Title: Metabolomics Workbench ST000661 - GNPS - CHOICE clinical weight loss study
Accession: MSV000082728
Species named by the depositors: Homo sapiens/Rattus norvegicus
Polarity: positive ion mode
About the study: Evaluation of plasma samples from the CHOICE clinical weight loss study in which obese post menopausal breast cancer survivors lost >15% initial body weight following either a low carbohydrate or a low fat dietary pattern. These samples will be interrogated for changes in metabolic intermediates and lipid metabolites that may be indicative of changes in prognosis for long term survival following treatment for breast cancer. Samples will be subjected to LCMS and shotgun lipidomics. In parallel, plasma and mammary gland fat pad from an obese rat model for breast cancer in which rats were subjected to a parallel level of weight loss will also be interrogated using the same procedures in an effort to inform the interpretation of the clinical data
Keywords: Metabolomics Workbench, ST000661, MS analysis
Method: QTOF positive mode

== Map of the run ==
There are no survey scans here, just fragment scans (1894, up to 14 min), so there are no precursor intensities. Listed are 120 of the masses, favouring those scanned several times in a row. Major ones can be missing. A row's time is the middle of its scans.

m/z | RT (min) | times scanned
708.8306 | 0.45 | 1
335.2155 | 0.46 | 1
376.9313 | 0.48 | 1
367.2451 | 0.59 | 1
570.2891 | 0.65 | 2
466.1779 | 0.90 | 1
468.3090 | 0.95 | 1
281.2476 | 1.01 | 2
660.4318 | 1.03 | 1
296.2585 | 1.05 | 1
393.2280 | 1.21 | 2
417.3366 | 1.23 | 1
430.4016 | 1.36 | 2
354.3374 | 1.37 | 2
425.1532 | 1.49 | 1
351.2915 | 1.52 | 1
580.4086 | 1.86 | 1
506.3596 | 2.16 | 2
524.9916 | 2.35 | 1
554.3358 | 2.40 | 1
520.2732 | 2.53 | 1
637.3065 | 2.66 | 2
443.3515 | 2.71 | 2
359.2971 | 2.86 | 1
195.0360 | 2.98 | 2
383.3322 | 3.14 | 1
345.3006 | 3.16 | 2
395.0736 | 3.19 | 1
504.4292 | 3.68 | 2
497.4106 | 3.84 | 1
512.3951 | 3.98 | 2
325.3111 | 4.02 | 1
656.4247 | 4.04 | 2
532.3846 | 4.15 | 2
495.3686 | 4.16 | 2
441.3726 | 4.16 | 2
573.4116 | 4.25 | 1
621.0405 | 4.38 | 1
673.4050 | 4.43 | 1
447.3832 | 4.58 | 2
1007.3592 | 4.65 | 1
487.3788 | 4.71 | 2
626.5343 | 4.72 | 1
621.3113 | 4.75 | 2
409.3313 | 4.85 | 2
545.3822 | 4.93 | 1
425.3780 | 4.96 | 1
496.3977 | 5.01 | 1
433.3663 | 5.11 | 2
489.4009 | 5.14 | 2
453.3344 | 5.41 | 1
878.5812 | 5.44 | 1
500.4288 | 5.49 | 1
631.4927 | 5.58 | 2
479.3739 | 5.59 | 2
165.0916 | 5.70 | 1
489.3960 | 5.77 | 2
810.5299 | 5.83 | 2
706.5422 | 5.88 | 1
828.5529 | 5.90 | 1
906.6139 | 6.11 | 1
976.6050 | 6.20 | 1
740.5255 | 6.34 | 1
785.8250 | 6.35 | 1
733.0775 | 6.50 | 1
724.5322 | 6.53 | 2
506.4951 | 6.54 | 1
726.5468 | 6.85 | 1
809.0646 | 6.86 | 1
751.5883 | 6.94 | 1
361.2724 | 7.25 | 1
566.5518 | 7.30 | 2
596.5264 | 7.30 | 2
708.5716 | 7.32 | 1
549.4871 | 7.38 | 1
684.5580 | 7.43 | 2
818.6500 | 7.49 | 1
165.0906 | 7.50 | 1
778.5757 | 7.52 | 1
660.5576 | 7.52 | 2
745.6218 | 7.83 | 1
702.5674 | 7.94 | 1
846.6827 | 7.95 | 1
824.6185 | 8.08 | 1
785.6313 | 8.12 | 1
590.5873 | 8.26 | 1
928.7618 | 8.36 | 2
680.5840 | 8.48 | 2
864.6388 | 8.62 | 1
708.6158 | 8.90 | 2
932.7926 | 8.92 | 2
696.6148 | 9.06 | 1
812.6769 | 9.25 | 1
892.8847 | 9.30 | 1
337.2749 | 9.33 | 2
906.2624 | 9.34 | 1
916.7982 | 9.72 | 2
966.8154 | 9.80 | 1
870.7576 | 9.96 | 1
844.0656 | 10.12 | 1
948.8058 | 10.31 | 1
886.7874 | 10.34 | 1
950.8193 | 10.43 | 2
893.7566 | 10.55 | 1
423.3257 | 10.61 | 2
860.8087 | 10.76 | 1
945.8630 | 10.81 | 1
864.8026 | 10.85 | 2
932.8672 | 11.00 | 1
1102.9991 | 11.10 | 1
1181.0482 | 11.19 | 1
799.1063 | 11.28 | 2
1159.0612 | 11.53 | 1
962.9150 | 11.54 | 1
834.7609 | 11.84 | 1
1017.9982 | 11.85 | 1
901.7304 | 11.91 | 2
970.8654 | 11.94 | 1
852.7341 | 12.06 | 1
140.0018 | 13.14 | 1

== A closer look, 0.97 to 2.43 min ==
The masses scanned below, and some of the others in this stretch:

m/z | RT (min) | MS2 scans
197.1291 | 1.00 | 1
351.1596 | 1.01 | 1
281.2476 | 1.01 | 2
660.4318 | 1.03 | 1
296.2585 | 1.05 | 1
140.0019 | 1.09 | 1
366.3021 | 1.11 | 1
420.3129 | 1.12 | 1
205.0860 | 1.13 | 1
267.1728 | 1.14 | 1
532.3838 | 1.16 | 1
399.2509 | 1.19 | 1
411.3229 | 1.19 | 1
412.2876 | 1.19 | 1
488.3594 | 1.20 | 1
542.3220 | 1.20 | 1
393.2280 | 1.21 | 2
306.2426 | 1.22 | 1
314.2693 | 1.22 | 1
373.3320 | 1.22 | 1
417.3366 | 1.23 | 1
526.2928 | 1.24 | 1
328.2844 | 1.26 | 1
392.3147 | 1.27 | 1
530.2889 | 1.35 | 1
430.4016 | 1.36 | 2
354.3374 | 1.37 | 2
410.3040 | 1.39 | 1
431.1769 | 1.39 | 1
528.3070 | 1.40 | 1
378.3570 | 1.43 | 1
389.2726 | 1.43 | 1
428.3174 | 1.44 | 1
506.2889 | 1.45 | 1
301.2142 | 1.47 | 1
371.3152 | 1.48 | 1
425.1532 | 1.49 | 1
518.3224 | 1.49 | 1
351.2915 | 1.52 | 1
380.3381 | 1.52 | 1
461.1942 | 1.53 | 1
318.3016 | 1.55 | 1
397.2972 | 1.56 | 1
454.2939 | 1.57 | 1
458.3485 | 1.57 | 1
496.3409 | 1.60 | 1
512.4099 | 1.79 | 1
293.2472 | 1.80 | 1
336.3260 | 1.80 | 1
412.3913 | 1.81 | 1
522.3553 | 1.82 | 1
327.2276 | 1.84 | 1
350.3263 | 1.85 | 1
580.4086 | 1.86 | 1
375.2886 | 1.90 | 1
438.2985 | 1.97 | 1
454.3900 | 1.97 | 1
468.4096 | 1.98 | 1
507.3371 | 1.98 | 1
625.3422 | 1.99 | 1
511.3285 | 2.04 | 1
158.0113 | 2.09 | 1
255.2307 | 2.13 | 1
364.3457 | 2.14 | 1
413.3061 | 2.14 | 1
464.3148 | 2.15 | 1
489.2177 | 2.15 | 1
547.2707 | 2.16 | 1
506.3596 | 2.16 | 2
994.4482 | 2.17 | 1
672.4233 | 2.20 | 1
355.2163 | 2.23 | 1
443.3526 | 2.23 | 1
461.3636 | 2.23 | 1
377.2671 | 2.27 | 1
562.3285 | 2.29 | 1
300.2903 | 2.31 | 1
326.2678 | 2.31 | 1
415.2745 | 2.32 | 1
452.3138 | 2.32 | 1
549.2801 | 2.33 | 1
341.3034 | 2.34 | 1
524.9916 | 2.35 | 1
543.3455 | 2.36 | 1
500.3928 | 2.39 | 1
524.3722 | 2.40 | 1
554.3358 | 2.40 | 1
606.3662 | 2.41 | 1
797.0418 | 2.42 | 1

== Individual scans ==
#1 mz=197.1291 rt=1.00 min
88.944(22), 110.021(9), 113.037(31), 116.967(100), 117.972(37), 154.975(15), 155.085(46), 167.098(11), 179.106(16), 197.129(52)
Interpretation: Ion formula probably C10H17N2O2+. This spectrum alone may not be enough to confirm it. Much of the strong signal is not assigned to this ion.

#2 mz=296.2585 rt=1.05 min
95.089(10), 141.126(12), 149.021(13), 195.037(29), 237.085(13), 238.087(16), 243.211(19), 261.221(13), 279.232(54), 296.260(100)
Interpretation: Ion formula C18H34NO2+; adduct and structure open.

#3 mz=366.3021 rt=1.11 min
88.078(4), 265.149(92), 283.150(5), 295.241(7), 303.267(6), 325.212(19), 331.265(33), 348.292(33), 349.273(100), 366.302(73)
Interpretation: Precursor loses H2O to 348.292, H2O + NH3 to 331.265. No formula scored well. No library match.

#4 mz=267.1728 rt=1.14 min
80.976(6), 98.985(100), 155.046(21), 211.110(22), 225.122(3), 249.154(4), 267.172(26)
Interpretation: Tributyl phosphate, CCCCOP(=O)(OCCCC)OCCCC; C12H27O4P, [M+H]+. No standard was run. Likely class: Organic phosphoric acids and derivatives.
Peak formulas, by exact mass:
m/z 98.985 H4O4P+
m/z 155.046 C4H12O4P+
m/z 211.110 C8H20O4P+ loss of C4H8
m/z 267.172 precursor
Structure candidates for C12H27O4P [M+H]+, most likely first:
Tributyl phosphate, CCCCOP(=O)(OCCCC)OCCCC, p=0.92
not listed, p=0.08

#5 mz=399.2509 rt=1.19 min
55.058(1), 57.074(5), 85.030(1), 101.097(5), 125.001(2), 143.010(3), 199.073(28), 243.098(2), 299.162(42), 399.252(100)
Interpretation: [M+H]+ of Tri(butoxyethyl)phosphate (C18H39O7P); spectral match. CCCCOCCOP(=O)(OCCOCCCC)OCCOCCCC. Compound class: Organic phosphoric acids and derivatives.
Peak formulas, by exact mass:
m/z 101.097 C6H13O+
m/z 125.001 C2H6O4P+
m/z 143.010 C2H8O5P+
m/z 199.073 C6H16O5P+
m/z 243.098 C8H20O6P+
m/z 299.162 C12H28O6P+
m/z 399.252 precursor

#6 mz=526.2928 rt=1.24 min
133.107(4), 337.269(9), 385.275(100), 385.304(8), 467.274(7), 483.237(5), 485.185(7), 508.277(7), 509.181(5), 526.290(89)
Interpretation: LPE 22:6, C27H44NO7P, [M+H]+; lysophosphatidylethanolamine by its class-specific fragments.
Peak formulas, by exact mass:
m/z 385.275 C25H37O3+
m/z 526.290 precursor

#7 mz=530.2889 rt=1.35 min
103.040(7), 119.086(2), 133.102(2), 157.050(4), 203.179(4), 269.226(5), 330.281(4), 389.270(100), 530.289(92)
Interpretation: Ion formula C26H45NO8P+; adduct and structure open. Likely class: Glycerophospholipids.
Peak formulas, by exact mass:
m/z 103.040 C4H7O3+
m/z 157.050 C7H9O4+
m/z 203.179 C15H23+
m/z 269.226 C20H29+
m/z 389.270 C24H37O4+
m/z 530.289 precursor

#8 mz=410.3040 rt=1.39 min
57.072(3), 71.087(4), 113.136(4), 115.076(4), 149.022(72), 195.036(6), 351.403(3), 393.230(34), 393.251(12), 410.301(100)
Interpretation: Ion formula C22H45KNO3+; adduct and structure open. Another ion of the same compound would help confirm this.

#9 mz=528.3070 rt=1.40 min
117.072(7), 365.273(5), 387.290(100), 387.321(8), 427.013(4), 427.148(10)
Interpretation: Lipid: LPE 22:5 (C27H46NO7P, [M+H]+).
Peak formulas, by exact mass:
m/z 387.290 C25H39O3+

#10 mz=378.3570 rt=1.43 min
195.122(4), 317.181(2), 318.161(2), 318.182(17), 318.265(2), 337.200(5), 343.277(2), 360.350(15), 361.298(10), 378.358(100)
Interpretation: Ion formula probably C21H48NO4+. This spectrum alone may not be enough to confirm it.

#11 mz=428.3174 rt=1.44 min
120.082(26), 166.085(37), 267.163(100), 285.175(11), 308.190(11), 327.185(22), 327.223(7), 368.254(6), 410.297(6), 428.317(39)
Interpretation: No formula scored well. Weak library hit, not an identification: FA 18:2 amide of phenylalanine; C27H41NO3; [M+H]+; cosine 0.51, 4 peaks.

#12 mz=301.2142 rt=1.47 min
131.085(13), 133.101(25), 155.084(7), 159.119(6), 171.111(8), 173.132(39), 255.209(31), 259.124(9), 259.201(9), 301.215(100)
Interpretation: Ion formula probably C18H30NaO2+. Another ion of the same compound would help confirm this.
Peak formulas, by exact mass:
m/z 131.085 C10H11+
m/z 133.101 C10H13+
m/z 173.132 C13H17+
m/z 301.215 precursor

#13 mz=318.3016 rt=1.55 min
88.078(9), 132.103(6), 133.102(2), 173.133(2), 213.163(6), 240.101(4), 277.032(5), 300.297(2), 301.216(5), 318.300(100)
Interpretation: Ion formula probably C18H40NO3+. This scan alone may not settle the call.

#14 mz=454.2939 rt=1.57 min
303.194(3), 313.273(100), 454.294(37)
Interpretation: Lipid: LPE 16:0 (C21H44NO7P, [M+H]+).
Peak formulas, by exact mass:
m/z 313.273 C19H37O3+
m/z 454.294 precursor

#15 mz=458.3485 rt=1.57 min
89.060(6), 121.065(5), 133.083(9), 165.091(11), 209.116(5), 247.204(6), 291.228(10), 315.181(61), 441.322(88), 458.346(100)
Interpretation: Ion C25H48NO6+, likely [M+NH4]+ of C25H44O6; structure open. Likely class: Benzene and substituted derivatives.
Peak formulas, by exact mass:
m/z 121.065 C8H9O+
m/z 165.091 C10H13O2+
m/z 315.181 C16H27O6+
m/z 441.322 C25H45O6+ loss of NH3
m/z 458.346 precursor
Structure candidates for C25H44O6 [M+NH4]+, most likely first:
CCCCCCC(C)(C)c1ccc(OCCOCCOCCOCCOCCO)cc1, p=0.50
CCCCCCCCCc1ccc(OCCOCCOCCOCCOCCO)cc1, p=0.06
CCC(C)CCC(CC)c1ccc(OCCOCCOCCOCCOCCO)cc1, p=0.04
CCCCCC(C)(CC)c1ccc(OCCOCCOCCOCCOCCO)cc1, p=0.04
not listed, p=0.36

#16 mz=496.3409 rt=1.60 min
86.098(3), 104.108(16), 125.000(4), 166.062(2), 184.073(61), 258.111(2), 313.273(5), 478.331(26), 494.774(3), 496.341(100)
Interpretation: LPC 16:0, C24H50NO7P, [M+H]+; lysophosphatidylcholine by its class-specific fragments.
Peak formulas, by exact mass:
m/z 104.108 C5H14NO+
m/z 125.000 C2H6O4P+
m/z 184.073 C5H15NO4P+
m/z 313.273 C19H37O3+
m/z 478.331 C24H49NO6P+ loss of H2O
m/z 496.341 precursor

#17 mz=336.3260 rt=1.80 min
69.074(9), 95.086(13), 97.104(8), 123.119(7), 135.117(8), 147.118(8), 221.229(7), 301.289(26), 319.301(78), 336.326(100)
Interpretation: Ion formula C22H42NO+; adduct and structure open.
Peak formulas, by exact mass:
m/z 95.086 C7H11+
m/z 135.117 C10H15+
m/z 147.118 C11H15+
m/z 301.289 C22H37+ loss of H2O + NH3
m/z 319.301 C22H39O+ loss of NH3
m/z 336.326 precursor

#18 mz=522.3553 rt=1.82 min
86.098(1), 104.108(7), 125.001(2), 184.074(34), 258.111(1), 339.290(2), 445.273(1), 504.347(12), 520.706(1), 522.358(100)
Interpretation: Level 3: LPC 18:1 | C26H52NO7P | [M+H]+.
Peak formulas, by exact mass:
m/z 104.108 C5H14NO+
m/z 125.001 C2H6O4P+
m/z 184.074 C5H15NO4P+
m/z 339.290 C21H39O3+
m/z 504.347 C26H51NO6P+ loss of H2O
m/z 522.358 precursor

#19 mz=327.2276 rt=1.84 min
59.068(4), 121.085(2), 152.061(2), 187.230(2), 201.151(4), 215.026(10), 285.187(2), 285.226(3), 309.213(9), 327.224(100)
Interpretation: By mass alone: 121.085 C5H13O3+. No formula scored well. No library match.

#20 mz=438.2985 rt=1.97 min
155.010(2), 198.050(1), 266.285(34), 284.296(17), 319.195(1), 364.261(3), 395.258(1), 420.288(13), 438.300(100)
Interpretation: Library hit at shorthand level: LPE O-16:1 | C21H44NO6P | [M+H]+. Belongs to ether lysophosphatidylethanolamine.
Peak formulas, by exact mass:
m/z 155.010 C3H8O5P+
m/z 266.285 C18H36N+
m/z 284.296 C18H38NO+
m/z 364.261 C18H39NO4P+ loss of C3H6O2
m/z 420.288 C21H43NO5P+ loss of H2O
m/z 438.300 precursor

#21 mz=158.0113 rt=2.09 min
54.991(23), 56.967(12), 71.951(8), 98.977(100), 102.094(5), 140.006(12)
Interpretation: Likely inorganic or metal-containing ion.

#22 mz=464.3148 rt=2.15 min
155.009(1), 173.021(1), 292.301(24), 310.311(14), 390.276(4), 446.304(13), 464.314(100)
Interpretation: Lipid LPE O-18:2 (C23H46NO6P, [M+H]+); chains and positions are not fixed.
Peak formulas, by exact mass:
m/z 173.021 C3H10O6P+
m/z 292.301 C20H38N+
m/z 310.311 C20H40NO+
m/z 390.276 C20H41NO4P+ loss of C3H6O2
m/z 446.304 C23H45NO5P+ loss of H2O
m/z 464.314 precursor

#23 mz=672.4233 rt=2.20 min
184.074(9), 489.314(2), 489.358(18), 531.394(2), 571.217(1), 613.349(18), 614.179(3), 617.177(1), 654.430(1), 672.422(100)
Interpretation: Ion formula probably C33H64NNaO9P+. This scan alone may not settle the call.
Peak formulas, by exact mass:
m/z 613.349 C30H55NaO9P+ loss of C3H9N
m/z 672.422 precursor

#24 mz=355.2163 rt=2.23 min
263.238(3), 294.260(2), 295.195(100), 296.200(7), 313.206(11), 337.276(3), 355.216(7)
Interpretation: Precursor loses C2H2O to 313.206, C2H4O2 to 295.195. No formula scored well. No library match.

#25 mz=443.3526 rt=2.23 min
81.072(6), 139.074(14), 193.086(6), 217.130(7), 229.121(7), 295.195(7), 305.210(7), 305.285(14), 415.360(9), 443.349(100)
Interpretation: Ion formula C29H47O3+; adduct and structure open.

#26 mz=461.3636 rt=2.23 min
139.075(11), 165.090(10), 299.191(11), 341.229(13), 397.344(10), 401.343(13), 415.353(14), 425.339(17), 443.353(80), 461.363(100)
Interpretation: Ion formula C29H49O4+; adduct and structure open.
Peak formulas, by exact mass:
m/z 139.075 C8H11O2+
m/z 401.343 C27H45O2+ loss of C2H4O2
m/z 443.353 C29H47O3+ loss of H2O
m/z 461.363 precursor

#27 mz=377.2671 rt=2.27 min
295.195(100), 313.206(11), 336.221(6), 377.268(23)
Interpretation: Ion formula C21H38NaO4+; adduct and structure open. Another ion of the same compound would help confirm this. Much of the strong signal is not assigned to this ion.

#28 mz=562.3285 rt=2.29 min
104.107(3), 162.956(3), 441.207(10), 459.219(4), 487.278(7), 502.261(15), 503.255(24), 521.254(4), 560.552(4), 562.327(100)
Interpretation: Precursor loses C3H9N to 503.255. By mass alone: 104.107 C5H14NO+. No formula scored well. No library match.

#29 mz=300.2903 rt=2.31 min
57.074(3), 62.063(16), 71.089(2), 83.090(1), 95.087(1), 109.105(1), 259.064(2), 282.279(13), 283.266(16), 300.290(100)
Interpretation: Ion formula probably C18H38NO2+. This scan alone may not settle the call.

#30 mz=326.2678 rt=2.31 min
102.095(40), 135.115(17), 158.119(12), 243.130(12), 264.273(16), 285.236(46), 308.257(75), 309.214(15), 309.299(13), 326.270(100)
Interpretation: Ion formula probably C19H36NO3+. This scan alone may not settle the call.

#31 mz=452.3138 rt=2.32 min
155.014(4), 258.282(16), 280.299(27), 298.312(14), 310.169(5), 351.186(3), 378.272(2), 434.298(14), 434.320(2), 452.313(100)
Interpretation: Ion formula probably C22H47NO6P+. This scan alone may not settle the call.

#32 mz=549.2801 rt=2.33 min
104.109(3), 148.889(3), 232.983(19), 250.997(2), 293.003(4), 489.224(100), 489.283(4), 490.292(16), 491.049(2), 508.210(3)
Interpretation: Tentative formulas, best first: C24H47NaO10P+, score 0.41. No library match.

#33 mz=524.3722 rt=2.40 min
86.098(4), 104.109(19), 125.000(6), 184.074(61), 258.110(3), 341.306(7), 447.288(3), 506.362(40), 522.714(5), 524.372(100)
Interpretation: Fragments are those of a lysophosphatidylcholine. Mass fits LPC 18:0, C26H54NO7P, as [M+H]+.
Peak formulas, by exact mass:
m/z 125.000 C2H6O4P+
m/z 184.074 C5H15NO4P+
m/z 258.110 C8H21NO6P+
m/z 341.306 C21H41O3+
m/z 447.288 C23H44O6P+
m/z 506.362 C26H53NO6P+ loss of H2O
m/z 524.372 precursor

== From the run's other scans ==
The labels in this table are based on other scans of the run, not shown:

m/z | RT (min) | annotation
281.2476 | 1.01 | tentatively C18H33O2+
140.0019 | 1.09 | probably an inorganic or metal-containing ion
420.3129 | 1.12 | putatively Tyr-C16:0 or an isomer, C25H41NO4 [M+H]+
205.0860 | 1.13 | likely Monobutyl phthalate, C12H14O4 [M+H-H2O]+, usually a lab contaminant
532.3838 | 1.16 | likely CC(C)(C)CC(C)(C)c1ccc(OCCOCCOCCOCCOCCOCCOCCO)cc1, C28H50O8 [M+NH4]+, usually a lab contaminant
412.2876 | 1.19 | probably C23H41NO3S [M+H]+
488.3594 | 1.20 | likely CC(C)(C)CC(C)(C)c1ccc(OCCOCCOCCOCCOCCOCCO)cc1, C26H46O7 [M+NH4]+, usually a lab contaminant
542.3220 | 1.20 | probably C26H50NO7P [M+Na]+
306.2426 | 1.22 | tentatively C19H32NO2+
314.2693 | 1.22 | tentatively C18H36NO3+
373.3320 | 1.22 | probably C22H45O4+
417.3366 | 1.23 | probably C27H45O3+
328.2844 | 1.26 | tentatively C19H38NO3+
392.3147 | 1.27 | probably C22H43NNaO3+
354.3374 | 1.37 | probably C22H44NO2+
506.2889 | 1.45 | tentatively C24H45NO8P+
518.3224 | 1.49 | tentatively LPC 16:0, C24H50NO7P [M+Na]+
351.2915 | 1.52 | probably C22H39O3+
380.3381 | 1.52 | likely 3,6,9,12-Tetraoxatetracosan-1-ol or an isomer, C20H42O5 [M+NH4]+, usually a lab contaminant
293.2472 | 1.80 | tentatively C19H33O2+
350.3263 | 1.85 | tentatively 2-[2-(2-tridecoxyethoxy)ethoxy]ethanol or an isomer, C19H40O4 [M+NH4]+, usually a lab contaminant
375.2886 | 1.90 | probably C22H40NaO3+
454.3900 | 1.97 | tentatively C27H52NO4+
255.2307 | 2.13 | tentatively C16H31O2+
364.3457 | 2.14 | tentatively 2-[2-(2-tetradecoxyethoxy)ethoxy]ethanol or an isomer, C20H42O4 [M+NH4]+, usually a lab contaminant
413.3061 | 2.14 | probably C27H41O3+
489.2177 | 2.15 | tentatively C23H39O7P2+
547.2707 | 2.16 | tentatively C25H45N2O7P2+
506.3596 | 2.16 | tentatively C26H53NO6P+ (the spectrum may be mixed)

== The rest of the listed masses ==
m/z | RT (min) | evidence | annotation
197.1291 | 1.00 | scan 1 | tentatively C10H17N2O2+ (the spectrum may be mixed)
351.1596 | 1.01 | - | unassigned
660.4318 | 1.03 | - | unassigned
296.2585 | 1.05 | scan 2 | probably C18H34NO2+
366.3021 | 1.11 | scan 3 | unassigned
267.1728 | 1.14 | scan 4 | Tributyl phosphate, C12H27O4P [M+H]+, usually a lab contaminant
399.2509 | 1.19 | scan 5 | putatively Tri(butoxyethyl)phosphate, C18H39O7P [M+H]+, usually a lab contaminant
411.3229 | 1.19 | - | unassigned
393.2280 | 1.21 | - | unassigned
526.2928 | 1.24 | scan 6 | LPE 22:6, C27H44NO7P [M+H]+
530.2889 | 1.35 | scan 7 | C26H45NO8P+
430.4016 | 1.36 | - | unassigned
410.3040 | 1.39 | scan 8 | probably C22H45KNO3+
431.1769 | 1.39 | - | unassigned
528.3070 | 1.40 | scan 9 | LPE 22:5, C27H46NO7P [M+H]+
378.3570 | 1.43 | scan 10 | tentatively C21H48NO4+
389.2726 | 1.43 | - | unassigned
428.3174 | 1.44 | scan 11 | unassigned
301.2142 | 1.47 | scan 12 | tentatively C18H30NaO2+
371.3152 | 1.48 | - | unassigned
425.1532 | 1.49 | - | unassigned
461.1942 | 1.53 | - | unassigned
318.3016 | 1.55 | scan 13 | tentatively C18H40NO3+
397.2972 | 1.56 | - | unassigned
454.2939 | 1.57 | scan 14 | LPE 16:0, C21H44NO7P [M+H]+
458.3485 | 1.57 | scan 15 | probably C25H44O6 [M+NH4]+
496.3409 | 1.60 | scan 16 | LPC 16:0, C24H50NO7P [M+H]+
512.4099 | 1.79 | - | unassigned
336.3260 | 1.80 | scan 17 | C22H42NO+
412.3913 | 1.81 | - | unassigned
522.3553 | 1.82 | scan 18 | LPC 18:1, C26H52NO7P [M+H]+
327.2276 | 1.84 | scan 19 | unassigned
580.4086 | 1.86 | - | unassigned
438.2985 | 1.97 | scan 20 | putatively LPE O-16:1, C21H44NO6P [M+H]+
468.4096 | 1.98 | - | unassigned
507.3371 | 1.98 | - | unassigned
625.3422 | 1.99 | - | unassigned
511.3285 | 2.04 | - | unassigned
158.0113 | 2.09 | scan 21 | probably an inorganic or metal-containing ion
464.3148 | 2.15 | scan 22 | LPE O-18:2, C23H46NO6P [M+H]+
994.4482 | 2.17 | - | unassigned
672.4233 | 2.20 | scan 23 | tentatively C33H64NNaO9P+
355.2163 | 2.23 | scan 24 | unassigned
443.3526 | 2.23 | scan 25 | probably C29H47O3+
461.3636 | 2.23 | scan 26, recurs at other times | C29H49O4+ (perhaps background, or a peak's tail)
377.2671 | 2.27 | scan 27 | probably C21H38NaO4+ (the spectrum may be mixed)
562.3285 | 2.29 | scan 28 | unassigned
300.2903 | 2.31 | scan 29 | tentatively C18H38NO2+
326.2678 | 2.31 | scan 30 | tentatively C19H36NO3+
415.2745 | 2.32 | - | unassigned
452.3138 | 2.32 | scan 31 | tentatively C22H47NO6P+
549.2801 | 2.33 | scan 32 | unassigned
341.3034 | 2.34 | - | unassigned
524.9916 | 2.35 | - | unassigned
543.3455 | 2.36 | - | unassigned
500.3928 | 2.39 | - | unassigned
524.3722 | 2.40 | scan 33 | LPC 18:0, C26H54NO7P [M+H]+
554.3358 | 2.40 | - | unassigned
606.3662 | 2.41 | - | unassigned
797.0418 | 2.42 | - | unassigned